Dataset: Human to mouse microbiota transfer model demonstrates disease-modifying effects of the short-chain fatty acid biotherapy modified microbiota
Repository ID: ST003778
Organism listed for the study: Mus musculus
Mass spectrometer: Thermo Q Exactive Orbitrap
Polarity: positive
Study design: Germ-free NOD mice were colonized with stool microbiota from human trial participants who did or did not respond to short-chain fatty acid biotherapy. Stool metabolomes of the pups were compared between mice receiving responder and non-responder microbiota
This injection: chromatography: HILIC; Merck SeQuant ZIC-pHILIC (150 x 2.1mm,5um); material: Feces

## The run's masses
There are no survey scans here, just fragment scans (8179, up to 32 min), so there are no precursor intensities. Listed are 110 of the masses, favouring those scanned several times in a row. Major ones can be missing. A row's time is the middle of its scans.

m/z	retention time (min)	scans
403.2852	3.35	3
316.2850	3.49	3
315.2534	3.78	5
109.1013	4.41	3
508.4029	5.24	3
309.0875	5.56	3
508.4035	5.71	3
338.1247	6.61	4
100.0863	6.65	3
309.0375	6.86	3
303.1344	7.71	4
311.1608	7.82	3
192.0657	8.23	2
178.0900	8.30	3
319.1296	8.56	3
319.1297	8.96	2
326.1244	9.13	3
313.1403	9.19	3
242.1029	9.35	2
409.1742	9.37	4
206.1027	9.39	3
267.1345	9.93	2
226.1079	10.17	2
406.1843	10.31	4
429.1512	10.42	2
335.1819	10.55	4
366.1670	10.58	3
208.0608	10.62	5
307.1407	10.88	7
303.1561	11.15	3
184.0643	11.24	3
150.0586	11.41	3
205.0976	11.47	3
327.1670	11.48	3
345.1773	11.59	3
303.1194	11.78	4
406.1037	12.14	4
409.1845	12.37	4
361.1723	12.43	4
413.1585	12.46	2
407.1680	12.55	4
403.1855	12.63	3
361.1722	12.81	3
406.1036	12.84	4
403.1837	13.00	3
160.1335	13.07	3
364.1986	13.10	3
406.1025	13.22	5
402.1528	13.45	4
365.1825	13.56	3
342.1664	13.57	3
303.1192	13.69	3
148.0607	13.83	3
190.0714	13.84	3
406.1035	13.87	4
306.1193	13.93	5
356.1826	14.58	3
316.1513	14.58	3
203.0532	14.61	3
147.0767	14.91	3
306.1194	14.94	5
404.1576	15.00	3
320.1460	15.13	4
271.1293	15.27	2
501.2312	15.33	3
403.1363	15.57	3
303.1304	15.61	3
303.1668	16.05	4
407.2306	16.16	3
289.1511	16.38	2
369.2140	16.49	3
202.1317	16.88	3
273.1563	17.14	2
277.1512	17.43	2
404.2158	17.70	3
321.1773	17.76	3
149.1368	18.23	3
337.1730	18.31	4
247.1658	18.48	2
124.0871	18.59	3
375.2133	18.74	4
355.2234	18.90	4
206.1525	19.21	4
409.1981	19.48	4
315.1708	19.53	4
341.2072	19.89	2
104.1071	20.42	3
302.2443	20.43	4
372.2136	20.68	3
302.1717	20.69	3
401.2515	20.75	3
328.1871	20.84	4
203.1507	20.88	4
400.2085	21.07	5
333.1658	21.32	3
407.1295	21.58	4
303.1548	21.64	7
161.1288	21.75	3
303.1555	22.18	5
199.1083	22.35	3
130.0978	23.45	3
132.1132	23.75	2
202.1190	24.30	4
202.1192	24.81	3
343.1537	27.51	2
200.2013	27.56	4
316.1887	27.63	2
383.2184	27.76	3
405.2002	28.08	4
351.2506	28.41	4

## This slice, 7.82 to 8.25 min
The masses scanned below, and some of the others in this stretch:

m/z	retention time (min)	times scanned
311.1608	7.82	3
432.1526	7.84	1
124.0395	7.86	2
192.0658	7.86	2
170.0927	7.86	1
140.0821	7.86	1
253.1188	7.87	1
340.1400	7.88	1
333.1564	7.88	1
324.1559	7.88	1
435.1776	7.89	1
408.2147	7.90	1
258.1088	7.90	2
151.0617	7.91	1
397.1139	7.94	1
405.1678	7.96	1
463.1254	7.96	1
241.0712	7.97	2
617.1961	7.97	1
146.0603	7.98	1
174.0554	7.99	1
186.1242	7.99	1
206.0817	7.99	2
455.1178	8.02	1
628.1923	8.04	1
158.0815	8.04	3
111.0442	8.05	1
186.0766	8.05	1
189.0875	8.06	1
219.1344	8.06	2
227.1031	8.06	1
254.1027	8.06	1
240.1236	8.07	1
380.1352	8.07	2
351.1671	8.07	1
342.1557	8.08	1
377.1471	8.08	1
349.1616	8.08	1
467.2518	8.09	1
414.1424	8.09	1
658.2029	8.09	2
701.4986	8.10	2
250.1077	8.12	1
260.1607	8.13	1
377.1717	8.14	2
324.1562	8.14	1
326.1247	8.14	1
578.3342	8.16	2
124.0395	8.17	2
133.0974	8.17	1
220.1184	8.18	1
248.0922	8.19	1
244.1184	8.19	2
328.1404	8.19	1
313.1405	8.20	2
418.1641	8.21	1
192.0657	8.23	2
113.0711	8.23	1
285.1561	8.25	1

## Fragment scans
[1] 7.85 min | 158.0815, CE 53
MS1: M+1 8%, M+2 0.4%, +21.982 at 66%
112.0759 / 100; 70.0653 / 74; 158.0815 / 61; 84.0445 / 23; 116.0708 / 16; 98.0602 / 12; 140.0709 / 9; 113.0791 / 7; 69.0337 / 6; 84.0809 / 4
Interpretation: Likely N-acetylproline, CC(=O)N1CCCC1C(=O)O (C7H11NO3, [M+H]+). Confidence 0.79. Likely class: Carboxylic acids and derivatives.
Candidates for C7H11NO3 [M+H]+, with the chance of each:
- N-acetylproline, CC(=O)N1CCCC1C(=O)O (0.79)
- other (0.21)
Peak assignments:
- 69.0337 = C4H5O+ (C3H7NO2 lost)
- 70.0653 = C4H8N+ pyrrolinium (proline/pyrrolidine immonium)
- 84.0445 = C4H6NO+ (C3H6O2 lost)
- 84.0809 = C5H10N+ (C2H2O3 lost)
- 98.0602 = C5H8NO+ (C2H4O2 lost)
- 112.0759 = C6H10NO+ (CH2O2 lost)
- 116.0708 = C5H10NO2+ (C2H2O lost)
- 140.0709 = C7H10NO2+ (H2O lost)
- 158.0815 = C7H12NO3+ precursor

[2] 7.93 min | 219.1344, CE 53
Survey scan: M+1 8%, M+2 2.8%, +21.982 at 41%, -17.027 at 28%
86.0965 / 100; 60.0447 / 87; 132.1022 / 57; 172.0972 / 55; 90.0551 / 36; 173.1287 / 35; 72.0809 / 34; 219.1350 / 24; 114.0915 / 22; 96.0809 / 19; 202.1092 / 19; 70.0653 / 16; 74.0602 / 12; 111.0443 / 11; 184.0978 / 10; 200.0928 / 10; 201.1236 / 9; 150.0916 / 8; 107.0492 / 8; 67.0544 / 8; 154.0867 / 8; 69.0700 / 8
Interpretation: Ion C9H19N2O4+, likely [M+H]+ of C9H18N2O4; structure open. Confidence 1.00. Likely class: Carboxylic acids and derivatives.
Candidates for C9H18N2O4 [M+H]+, with the chance of each:
- Ser-Ile, CCC(C)C(NC(=O)C(N)CO)C(=O)O (0.22)
- Serylleucine, CC(C)CC(NC(=O)C(N)CO)C(=O)O (0.11)
- other (0.67)
Peak assignments:
- 60.0447 = C2H6NO+
- 67.0544 = C5H7+
- 69.0700 = C5H9+
- 70.0653 = C4H8N+
- 72.0809 = C4H10N+
- 74.0602 = C3H8NO+
- 86.0965 = C5H12N+
- 90.0551 = C3H8NO2+
- 96.0809 = C6H10N+
- 107.0492 = C7H7O+
- 111.0443 = C6H7O2+
- 114.0915 = C6H12NO+
- 132.1022 = C6H14NO2+ (C3H5NO2 lost)
- 154.0867 = C8H12NO2+
- 172.0972 = C8H14NO3+ (CH5NO lost)
- 173.1287 = C8H17N2O2+ (CH2O2 lost)
- 184.0978 = C9H14NO3+ (H2O + NH3 lost)
- 201.1236 = C9H17N2O3+ (H2O lost)
- 219.1350 = C9H19N2O4+ precursor

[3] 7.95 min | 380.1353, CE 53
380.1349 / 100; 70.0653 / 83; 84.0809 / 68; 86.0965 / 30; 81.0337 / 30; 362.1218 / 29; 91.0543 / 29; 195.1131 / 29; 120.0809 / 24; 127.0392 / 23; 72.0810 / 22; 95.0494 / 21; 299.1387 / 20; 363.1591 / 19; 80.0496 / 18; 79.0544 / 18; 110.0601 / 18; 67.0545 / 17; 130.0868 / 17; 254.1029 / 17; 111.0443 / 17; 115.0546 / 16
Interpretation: Small ions: 130.0868 C6H12NO2+, 127.0392 C6H7O3+, 120.0809 C8H10N+, 115.0546 C9H7+, 111.0443 C6H7O2+, 110.0601 C6H8NO+, 95.0494 C6H7O+, 91.0543 C7H7+, 86.0965 C5H12N+, 84.0809 C5H10N+, 81.0337 C5H5O+, 80.0496 C5H6N+, 79.0544 C6H7+, 72.0810 C4H10N+, 70.0653 C4H8N+, 67.0545 C5H7+. Commonly read as 120.0809 (phenylalanine immonium), 91.0543 (benzyl or tropylium), 86.0965 (leucine or isoleucine immonium), though other structures fit. The spectrum may be mixed.

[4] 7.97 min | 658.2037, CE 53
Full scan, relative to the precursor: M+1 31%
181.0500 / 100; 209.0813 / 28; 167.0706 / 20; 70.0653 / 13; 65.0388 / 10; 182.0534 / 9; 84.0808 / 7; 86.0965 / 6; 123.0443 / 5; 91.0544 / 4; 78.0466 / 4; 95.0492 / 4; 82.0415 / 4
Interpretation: Small ions: 167.0706 C9H11O3+, 86.0965 C5H12N+, 84.0808 C5H10N+, 70.0653 C4H8N+, 65.0388 C5H5+.

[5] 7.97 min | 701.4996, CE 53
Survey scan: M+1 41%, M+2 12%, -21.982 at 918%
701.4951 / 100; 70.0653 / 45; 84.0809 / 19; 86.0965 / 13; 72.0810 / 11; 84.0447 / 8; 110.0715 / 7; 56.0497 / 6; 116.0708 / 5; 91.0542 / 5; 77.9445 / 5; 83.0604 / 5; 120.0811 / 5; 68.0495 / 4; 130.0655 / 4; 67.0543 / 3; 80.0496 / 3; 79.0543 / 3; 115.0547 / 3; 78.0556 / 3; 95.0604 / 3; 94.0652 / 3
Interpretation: Small ions: 130.0655 C9H8N+, 120.0811 C8H10N+, 116.0708 C5H10NO2+, 115.0547 C9H7+, 110.0715 C5H8N3+, 95.0604 C5H7N2+, 94.0652 C6H8N+, 91.0542 C7H7+, 86.0965 C5H12N+, 84.0809 C5H10N+, 84.0447 C4H6NO+, 83.0604 C4H7N2+, 80.0496 C5H6N+, 79.0543 C6H7+, 78.0556 C2H8NO2+, 72.0810 C4H10N+, 70.0653 C4H8N+, 68.0495 C4H6N+, 67.0543 C5H7+, 56.0497 C3H6N+. Commonly read as 110.0715 (histidine immonium), 86.0965 (leucine or isoleucine immonium), 84.0809 (lysine or pipecolate immonium), though other structures fit.

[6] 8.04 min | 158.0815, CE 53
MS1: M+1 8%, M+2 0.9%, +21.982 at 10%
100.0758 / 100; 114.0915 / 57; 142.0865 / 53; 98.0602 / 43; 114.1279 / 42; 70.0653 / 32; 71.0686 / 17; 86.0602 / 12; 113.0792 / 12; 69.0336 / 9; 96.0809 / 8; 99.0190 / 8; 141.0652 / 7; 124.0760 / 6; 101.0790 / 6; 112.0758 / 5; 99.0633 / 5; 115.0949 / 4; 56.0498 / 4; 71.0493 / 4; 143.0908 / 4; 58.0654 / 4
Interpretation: Ion formula C7H12NO3+; adduct and structure open. Confidence 0.99.
Peak assignments:
- 56.0498 = C3H6N+
- 58.0654 = C3H8N+
- 69.0336 = C4H5O+ (C3H7NO2 lost)
- 70.0653 = C4H8N+ (C3H4O3 lost)
- 71.0493 = C4H7O+ (C3H5NO2 lost)
- 86.0602 = C4H8NO+ (C3H4O2 lost)
- 96.0809 = C6H10N+ (CH2O3 lost)
- 98.0602 = C5H8NO+ (C2H4O2 lost)
- 100.0758 = C5H10NO+ (C2H2O2 lost)
- 112.0758 = C6H10NO+ (CH2O2 lost)
- 114.0915 = C6H12NO+ (CO2 lost)

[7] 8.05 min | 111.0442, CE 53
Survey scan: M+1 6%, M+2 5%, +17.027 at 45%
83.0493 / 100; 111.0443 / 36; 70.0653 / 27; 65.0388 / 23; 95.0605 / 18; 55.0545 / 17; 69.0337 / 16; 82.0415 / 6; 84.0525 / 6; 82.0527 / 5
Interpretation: Mass differences fit CO to 83.0493, C2H2O to 69.0337, CH2O2 to 65.0388. Small ions: 83.0493 C5H7O+, 69.0337 C4H5O+, 65.0388 C5H5+, 55.0545 C4H7+.

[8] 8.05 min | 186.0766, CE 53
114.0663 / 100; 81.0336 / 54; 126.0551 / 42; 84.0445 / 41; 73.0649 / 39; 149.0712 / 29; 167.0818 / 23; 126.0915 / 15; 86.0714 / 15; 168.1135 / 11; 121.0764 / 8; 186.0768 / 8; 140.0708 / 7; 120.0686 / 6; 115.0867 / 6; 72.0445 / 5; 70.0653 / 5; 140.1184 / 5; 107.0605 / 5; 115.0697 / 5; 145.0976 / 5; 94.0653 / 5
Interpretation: Best ion formula, uncertain: C8H12NO4+. Confidence 0.59. The spectrum may be mixed.
Peak assignments:
- 70.0653 = C4H8N+
- 72.0445 = C3H6NO+
- 73.0649 = C4H9O+
- 81.0336 = C5H5O+
- 84.0445 = C4H6NO+
- 94.0653 = C6H8N+ (C2H4O4 lost)
- 126.0551 = C6H8NO2+ (C2H4O2 lost)
- 140.0708 = C7H10NO2+ (CH2O2 lost)
- 186.0768 = C8H12NO4+ precursor

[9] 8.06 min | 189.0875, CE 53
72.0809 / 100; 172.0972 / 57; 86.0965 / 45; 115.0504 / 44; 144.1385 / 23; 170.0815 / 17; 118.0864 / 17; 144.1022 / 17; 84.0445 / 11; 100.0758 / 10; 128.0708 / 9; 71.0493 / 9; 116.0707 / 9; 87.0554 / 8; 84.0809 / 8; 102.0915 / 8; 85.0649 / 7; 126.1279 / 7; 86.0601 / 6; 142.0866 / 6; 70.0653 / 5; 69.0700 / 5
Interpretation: Best ion formula, uncertain: C7H13N2O4+. Confidence 0.86. The spectrum may be mixed.
Peak assignments:
- 69.0700 = C5H9+
- 70.0653 = C4H8N+
- 71.0493 = C4H7O+
- 72.0809 = C4H10N+
- 84.0445 = C4H6NO+
- 84.0809 = C5H10N+
- 85.0649 = C5H9O+
- 86.0601 = C4H8NO+
- 86.0965 = C5H12N+
- 87.0554 = C3H7N2O+
- 100.0758 = C5H10NO+ (C2H3NO3 lost)
- 102.0915 = C5H12NO+ (C2HNO3 lost)
- 115.0504 = C4H7N2O2+ (C3H6O2 lost)
- 116.0707 = C5H10NO2+ (C2H3NO2 lost)
- 118.0864 = C5H12NO2+ (C2HNO2 lost)
- 128.0708 = C6H10NO2+ (CH3NO2 lost)

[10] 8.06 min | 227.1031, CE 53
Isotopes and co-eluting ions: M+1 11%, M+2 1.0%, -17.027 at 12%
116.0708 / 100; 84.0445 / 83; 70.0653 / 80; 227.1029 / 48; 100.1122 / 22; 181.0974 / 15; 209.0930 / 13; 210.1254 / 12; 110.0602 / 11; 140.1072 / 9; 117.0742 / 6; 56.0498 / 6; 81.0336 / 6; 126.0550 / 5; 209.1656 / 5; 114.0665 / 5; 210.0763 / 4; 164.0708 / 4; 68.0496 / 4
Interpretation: C10H14N2O4, [M+H]+: PyroGlu-Pro or an isomer (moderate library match). O=C1CCC(C(=O)N2CCCC2C(=O)O)N1.
Peak assignments:
- 56.0498 = C3H6N+
- 70.0653 = C4H8N+
- 84.0445 = C4H6NO+
- 110.0602 = C6H8NO+
- 116.0708 = C5H10NO2+
- 126.0550 = C6H8NO2+
- 164.0708 = C9H10NO2+ (CH5NO2 lost)
- 181.0974 = C9H13N2O2+ (CH2O2 lost)
- 209.0930 = C10H13N2O3+ (H2O lost)
- 210.0763 = C10H12NO4+ (NH3 lost)
- 227.1029 = C10H15N2O4+ precursor

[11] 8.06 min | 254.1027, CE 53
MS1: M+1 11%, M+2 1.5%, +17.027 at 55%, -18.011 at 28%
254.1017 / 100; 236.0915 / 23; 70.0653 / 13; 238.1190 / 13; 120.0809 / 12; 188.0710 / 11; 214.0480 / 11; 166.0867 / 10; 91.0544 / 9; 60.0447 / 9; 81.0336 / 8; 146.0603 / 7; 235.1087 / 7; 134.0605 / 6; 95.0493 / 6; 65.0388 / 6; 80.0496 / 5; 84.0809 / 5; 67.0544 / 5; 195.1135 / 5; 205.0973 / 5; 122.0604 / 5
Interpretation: Ion formula C12H16NO5+; adduct and structure open. Confidence 0.96.
Candidates for C12H15NO5 [M+H]+, with the chance of each:
- O=Cc1ccc2n1CC1(CC(O)C(O)CO1)OC2 (0.09)
- O=Cc1ccc2n1CC1(CC2)OC(O)C(CO)O1 (0.04)
- other (0.87)
Peak assignments:
- 60.0447 = C2H6NO+
- 65.0388 = C5H5+
- 67.0544 = C5H7+
- 70.0653 = C4H8N+
- 80.0496 = C5H6N+
- 81.0336 = C5H5O+
- 84.0809 = C5H10N+
- 91.0544 = C7H7+
- 95.0493 = C6H7O+
- 120.0809 = C8H10N+
- 122.0604 = C7H8NO+
- 134.0605 = C8H8NO+
- 146.0603 = C9H8NO+
- 166.0867 = C9H12NO2+ (C3H4O3 lost)
- 188.0710 = C11H10NO2+
- 236.0915 = C12H14NO4+ (H2O lost)
- 254.1017 = C12H16NO5+ precursor

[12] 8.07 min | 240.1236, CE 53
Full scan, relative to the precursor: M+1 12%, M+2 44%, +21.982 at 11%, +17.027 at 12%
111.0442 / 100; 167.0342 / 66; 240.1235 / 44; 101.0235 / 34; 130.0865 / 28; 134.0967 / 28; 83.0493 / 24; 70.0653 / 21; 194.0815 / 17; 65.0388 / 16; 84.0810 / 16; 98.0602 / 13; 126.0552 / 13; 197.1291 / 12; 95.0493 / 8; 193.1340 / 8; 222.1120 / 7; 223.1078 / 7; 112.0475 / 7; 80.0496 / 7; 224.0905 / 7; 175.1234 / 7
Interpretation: Ion C12H18NO4+, likely [M+H]+ of C12H17NO4; structure open. Confidence 0.82.
Peak assignments:
- 65.0388 = C5H5+
- 70.0653 = C4H8N+
- 80.0496 = C5H6N+
- 83.0493 = C5H7O+
- 84.0810 = C5H10N+
- 95.0493 = C6H7O+
- 98.0602 = C5H8NO+
- 101.0235 = C4H5O3+
- 111.0442 = C6H7O2+
- 126.0552 = C6H8NO2+
- 130.0865 = C6H12NO2+
- 134.0967 = C9H12N+
- 167.0342 = C8H7O4+ (C4H11N lost)
- 194.0815 = C10H12NO3+ (C2H6O lost)
- 222.1120 = C12H16NO3+ (H2O lost)
- 240.1235 = C12H18NO4+ precursor

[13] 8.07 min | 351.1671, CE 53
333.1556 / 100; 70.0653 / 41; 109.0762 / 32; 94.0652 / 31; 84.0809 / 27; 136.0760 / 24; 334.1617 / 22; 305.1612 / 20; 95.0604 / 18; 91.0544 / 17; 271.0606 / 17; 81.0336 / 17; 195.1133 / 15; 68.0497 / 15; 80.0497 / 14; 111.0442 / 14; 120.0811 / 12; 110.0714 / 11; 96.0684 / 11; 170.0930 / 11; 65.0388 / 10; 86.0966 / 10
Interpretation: Mass differences fit H2O to 333.1556. Formula candidates: C16H23N4O5+, score 0.93. Top candidate: [M+H]+ of C16H22N4O5. Under C16H23N4O5+: peaks explained: 333.1556 C16H21N4O4+, 305.1612 C15H21N4O3+, 195.1133 C10H15N2O2+, 170.0930 C7H12N3O2+, 136.0760 C8H10NO+, 120.0811 C8H10N+, 111.0442 C6H7O2+, 110.0714 C5H8N3+, 109.0762 C6H9N2+, 95.0604 C5H7N2+, 94.0652 C6H8N+, 91.0544 C7H7+, 86.0966 C5H12N+, 84.0809 C5H10N+, 81.0336 C5H5O+, 80.0497 C5H6N+, 70.0653 C4H8N+, 68.0497 C4H6N+, 65.0388 C5H5+. The spectrum may be mixed.

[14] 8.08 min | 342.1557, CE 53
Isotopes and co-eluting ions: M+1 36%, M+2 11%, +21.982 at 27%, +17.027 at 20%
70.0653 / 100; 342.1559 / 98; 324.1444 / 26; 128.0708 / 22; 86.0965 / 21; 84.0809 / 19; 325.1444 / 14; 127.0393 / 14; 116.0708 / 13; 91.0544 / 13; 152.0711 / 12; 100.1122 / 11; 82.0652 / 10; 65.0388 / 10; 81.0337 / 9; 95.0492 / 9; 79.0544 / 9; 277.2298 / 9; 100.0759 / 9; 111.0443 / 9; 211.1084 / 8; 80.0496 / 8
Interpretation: Precursor ion composition C16H24NO7+; no structure assigned.
Peak assignments:
- 65.0388 = C5H5+
- 70.0653 = C4H8N+
- 79.0544 = C6H7+
- 80.0496 = C5H6N+
- 81.0337 = C5H5O+
- 82.0652 = C5H8N+
- 84.0809 = C5H10N+
- 86.0965 = C5H12N+
- 91.0544 = C7H7+
- 95.0492 = C6H7O+
- 100.0759 = C5H10NO+
- 100.1122 = C6H14N+
- 111.0443 = C6H7O2+
- 116.0708 = C5H10NO2+
- 127.0393 = C6H7O3+
- 128.0708 = C6H10NO2+
- 152.0711 = C8H10NO2+
- 324.1444 = C16H22NO6+ (H2O lost)
- 342.1559 = C16H24NO7+ precursor

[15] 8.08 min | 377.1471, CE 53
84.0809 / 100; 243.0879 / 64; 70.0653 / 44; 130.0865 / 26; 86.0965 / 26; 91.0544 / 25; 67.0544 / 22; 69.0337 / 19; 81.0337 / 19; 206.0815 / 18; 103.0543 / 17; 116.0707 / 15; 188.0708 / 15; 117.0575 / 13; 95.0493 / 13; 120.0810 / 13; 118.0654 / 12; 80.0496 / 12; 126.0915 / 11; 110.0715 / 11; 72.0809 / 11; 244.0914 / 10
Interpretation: Small ions: 130.0865 C6H12NO2+, 126.0915 C7H12NO+, 120.0810 C8H10N+, 118.0654 C8H8N+, 116.0707 C5H10NO2+, 110.0715 C5H8N3+, 103.0543 C8H7+, 95.0493 C6H7O+, 91.0544 C7H7+, 86.0965 C5H12N+, 84.0809 C5H10N+, 81.0337 C5H5O+, 80.0496 C5H6N+, 72.0809 C4H10N+, 70.0653 C4H8N+, 69.0337 C4H5O+, 67.0544 C5H7+. Commonly read as 91.0544 (benzyl or tropylium), 86.0965 (leucine or isoleucine immonium), 84.0809 (lysine or pipecolate immonium), though other structures fit. Formula candidates: C17H21N4O6+, score 0.09; C16H26ClN2O6+, score 0.09. The spectrum may be mixed.

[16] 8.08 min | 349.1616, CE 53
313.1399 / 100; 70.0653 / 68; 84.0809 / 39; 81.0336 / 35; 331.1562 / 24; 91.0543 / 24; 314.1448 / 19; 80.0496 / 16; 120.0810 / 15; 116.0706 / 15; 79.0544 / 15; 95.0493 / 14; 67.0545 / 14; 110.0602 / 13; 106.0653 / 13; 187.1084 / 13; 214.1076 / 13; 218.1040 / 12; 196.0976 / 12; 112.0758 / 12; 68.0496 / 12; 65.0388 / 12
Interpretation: Ion C14H25N2O8+, likely [M+H]+ of C14H24N2O8; structure open. Confidence 0.97.
Peak assignments:
- 65.0388 = C5H5+
- 67.0545 = C5H7+
- 68.0496 = C4H6N+
- 70.0653 = C4H8N+
- 79.0544 = C6H7+
- 80.0496 = C5H6N+
- 81.0336 = C5H5O+
- 84.0809 = C5H10N+
- 91.0543 = C7H7+
- 95.0493 = C6H7O+
- 106.0653 = C7H8N+
- 110.0602 = C6H8NO+
- 112.0758 = C6H10NO+
- 116.0706 = C5H10NO2+
- 120.0810 = C8H10N+
- 187.1084 = C8H15N2O3+
- 196.0976 = C10H14NO3+
- 214.1076 = C10H16NO4+
- 313.1399 = C14H21N2O6+ (2 H2O lost)

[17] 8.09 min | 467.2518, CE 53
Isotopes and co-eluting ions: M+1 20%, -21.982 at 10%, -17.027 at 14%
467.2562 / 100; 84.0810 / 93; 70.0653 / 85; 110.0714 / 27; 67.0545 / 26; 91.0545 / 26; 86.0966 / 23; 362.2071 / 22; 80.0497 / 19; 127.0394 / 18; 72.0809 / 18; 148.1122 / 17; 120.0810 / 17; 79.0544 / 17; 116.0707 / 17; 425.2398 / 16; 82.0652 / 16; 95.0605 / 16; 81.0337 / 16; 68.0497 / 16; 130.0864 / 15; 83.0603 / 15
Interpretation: Small ions: 148.1122 C10H14N+, 130.0864 C6H12NO2+, 127.0394 C6H7O3+, 120.0810 C8H10N+, 116.0707 C5H10NO2+, 110.0714 C5H8N3+, 95.0605 C5H7N2+, 91.0545 C7H7+, 86.0966 C5H12N+, 84.0810 C5H10N+, 83.0603 C4H7N2+, 82.0652 C5H8N+, 81.0337 C5H5O+, 80.0497 C5H6N+, 79.0544 C6H7+, 72.0809 C4H10N+, 70.0653 C4H8N+, 68.0497 C4H6N+, 67.0545 C5H7+. Commonly read as 120.0810 (phenylalanine immonium), 110.0714 (histidine immonium), 91.0545 (benzyl or tropylium), though other structures fit. Formula candidates: C22H35N4O7+, score 0.12.

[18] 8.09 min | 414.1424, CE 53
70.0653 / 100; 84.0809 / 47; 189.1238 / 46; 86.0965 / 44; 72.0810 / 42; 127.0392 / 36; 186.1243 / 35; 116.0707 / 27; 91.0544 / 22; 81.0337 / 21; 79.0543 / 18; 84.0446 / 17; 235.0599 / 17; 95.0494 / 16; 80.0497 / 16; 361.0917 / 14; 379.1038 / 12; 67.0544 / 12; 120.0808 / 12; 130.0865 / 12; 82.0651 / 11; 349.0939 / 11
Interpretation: Small ions: 130.0865 C6H12NO2+, 127.0392 C6H7O3+, 120.0808 C8H10N+, 116.0707 C5H10NO2+, 95.0494 C6H7O+, 91.0544 C7H7+, 86.0965 C5H12N+, 84.0809 C5H10N+, 84.0446 C4H6NO+, 82.0651 C5H8N+, 81.0337 C5H5O+, 80.0497 C5H6N+, 79.0543 C6H7+, 72.0810 C4H10N+, 70.0653 C4H8N+, 67.0544 C5H7+. Commonly read as 91.0544 (benzyl or tropylium), 86.0965 (leucine or isoleucine immonium), 84.0809 (lysine or pipecolate immonium), though other structures fit. The spectrum may be mixed.

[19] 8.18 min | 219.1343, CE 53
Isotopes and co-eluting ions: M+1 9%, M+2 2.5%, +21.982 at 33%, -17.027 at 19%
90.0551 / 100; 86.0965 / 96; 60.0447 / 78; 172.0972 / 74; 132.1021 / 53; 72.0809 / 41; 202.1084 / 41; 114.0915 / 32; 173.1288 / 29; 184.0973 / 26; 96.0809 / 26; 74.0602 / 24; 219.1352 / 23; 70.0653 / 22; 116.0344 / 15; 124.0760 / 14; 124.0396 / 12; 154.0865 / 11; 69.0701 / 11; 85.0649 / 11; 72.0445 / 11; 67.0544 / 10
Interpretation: [M+H]+ of C9H18N2O4; a weak lead is Serylleucine, CC(C)CC(NC(=O)C(N)CO)C(=O)O or something close to it. Confidence 0.61.
Candidates for C9H18N2O4 [M+H]+, with the chance of each:
- Serylleucine, CC(C)CC(NC(=O)C(N)CO)C(=O)O (0.19)
- Ser-Ile, CCC(C)C(NC(=O)C(N)CO)C(=O)O (0.19)
- other (0.62)
Peak assignments:
- 60.0447 = C2H6NO+
- 67.0544 = C5H7+
- 69.0701 = C5H9+
- 70.0653 = C4H8N+
- 72.0445 = C3H6NO+
- 72.0809 = C4H10N+
- 74.0602 = C3H8NO+
- 85.0649 = C5H9O+
- 86.0965 = C5H12N+
- 90.0551 = C3H8NO2+
- 96.0809 = C6H10N+
- 114.0915 = C6H12NO+
- 116.0344 = C4H6NO3+
- 124.0396 = C6H6NO2+
- 124.0760 = C7H10NO+
- 132.1021 = C6H14NO2+ (C3H5NO2 lost)
- 154.0865 = C8H12NO2+
- 172.0972 = C8H14NO3+ (CH5NO lost)
- 173.1288 = C8H17N2O2+ (CH2O2 lost)
- 184.0973 = C9H14NO3+ (H2O + NH3 lost)
- 202.1084 = C9H16NO4+ (NH3 lost)
- 219.1352 = C9H19N2O4+ precursor

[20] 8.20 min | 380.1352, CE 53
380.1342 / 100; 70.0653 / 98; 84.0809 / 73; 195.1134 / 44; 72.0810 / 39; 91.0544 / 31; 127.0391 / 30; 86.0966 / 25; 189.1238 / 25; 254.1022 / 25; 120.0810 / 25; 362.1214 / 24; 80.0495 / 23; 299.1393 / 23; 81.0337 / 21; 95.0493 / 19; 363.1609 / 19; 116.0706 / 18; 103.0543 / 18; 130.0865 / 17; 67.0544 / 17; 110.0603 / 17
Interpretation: Small ions: 130.0865 C6H12NO2+, 127.0391 C6H7O3+, 120.0810 C8H10N+, 116.0706 C5H10NO2+, 110.0603 C6H8NO+, 103.0543 C8H7+, 95.0493 C6H7O+, 91.0544 C7H7+, 86.0966 C5H12N+, 84.0809 C5H10N+, 81.0337 C5H5O+, 80.0495 C5H6N+, 72.0810 C4H10N+, 70.0653 C4H8N+, 67.0544 C5H7+. Commonly read as 120.0810 (phenylalanine immonium), 91.0544 (benzyl or tropylium), 86.0966 (leucine or isoleucine immonium), though other structures fit. The spectrum may be mixed.

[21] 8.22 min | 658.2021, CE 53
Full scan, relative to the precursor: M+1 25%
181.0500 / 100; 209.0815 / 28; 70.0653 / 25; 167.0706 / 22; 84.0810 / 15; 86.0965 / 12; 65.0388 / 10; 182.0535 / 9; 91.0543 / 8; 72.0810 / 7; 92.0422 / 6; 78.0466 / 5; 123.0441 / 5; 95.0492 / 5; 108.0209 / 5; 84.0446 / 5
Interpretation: Small ions: 167.0706 C9H11O3+, 91.0543 C7H7+, 86.0965 C5H12N+, 84.0810 C5H10N+, 72.0810 C4H10N+, 70.0653 C4H8N+, 65.0388 C5H5+. Commonly read as 70.0653 (proline immonium), though other structures fit.

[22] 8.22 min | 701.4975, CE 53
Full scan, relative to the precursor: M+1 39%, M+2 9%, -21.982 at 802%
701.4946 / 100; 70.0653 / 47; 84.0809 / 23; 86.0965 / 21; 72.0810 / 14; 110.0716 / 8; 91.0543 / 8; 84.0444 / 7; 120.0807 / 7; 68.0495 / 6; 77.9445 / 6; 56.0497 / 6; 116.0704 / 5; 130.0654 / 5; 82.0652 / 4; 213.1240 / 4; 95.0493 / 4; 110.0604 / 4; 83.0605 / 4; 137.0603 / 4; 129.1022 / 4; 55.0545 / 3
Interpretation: Small ions: 137.0603 C8H9O2+, 130.0654 C9H8N+, 129.1022 C6H13N2O+, 120.0807 C8H10N+, 116.0704 C5H10NO2+, 110.0716 C5H8N3+, 110.0604 C6H8NO+, 95.0493 C6H7O+, 91.0543 C7H7+, 86.0965 C5H12N+, 84.0809 C5H10N+, 84.0444 C4H6NO+, 83.0605 C4H7N2+, 82.0652 C5H8N+, 72.0810 C4H10N+, 70.0653 C4H8N+, 68.0495 C4H6N+, 56.0497 C3H6N+, 55.0545 C4H7+. Commonly read as 110.0716 (histidine immonium), 91.0543 (benzyl or tropylium), 86.0965 (leucine or isoleucine immonium), though other structures fit.

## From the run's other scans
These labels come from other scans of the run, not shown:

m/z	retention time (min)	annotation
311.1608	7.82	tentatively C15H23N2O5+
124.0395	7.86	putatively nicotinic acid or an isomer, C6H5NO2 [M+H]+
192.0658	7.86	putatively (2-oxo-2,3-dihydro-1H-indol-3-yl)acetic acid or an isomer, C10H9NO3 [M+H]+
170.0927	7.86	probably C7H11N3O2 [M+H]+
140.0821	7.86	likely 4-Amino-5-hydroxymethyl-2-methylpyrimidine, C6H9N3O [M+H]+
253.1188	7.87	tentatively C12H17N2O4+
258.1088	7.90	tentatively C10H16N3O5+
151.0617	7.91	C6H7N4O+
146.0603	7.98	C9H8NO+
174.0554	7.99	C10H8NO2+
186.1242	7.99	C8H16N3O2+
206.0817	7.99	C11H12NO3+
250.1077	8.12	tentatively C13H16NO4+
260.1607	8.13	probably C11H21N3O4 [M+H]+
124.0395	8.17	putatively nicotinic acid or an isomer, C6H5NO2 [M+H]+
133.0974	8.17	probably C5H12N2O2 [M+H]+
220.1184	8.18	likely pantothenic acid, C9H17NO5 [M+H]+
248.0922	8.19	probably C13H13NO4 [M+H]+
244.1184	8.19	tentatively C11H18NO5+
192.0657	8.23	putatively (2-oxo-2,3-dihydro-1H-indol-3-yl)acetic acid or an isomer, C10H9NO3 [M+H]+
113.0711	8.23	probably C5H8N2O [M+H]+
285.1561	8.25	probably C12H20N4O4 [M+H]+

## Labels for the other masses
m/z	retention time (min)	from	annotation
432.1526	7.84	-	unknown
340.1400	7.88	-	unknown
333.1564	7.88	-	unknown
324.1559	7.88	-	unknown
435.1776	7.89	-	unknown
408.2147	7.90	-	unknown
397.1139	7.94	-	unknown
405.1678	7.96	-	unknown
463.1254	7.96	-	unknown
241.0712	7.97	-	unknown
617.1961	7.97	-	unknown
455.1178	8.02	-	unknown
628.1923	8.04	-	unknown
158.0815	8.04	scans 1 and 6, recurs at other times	likely N-acetylproline, C7H11NO3 [M+H]+ (perhaps background, or a peak's tail)
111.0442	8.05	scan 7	unknown
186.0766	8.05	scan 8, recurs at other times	tentatively C8H12NO4+ (the spectrum may be mixed) (perhaps background, or a peak's tail)
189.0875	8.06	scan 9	tentatively C7H13N2O4+ (the spectrum may be mixed)
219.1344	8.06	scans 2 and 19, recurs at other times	tentatively Serylleucine or an isomer, C9H18N2O4 [M+H]+ (perhaps background, or a peak's tail)
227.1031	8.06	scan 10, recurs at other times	tentatively PyroGlu-Pro or an isomer, C10H14N2O4 [M+H]+ (perhaps background, or a peak's tail)
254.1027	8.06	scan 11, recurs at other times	C12H16NO5+ (perhaps background, or a peak's tail)
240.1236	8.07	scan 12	probably C12H17NO4 [M+H]+
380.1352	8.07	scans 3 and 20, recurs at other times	unknown (perhaps background, or a peak's tail)
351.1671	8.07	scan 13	unknown
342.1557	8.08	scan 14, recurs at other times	C16H24NO7+ (perhaps background, or a peak's tail)
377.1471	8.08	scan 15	unknown
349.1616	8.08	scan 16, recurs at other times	probably C14H24N2O8 [M+H]+ (perhaps background, or a peak's tail)
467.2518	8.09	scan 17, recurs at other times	unknown (perhaps background, or a peak's tail)
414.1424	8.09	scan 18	unknown
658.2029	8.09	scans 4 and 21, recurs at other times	unknown (perhaps background, or a peak's tail)
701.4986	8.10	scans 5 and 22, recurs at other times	unknown (perhaps background, or a peak's tail)
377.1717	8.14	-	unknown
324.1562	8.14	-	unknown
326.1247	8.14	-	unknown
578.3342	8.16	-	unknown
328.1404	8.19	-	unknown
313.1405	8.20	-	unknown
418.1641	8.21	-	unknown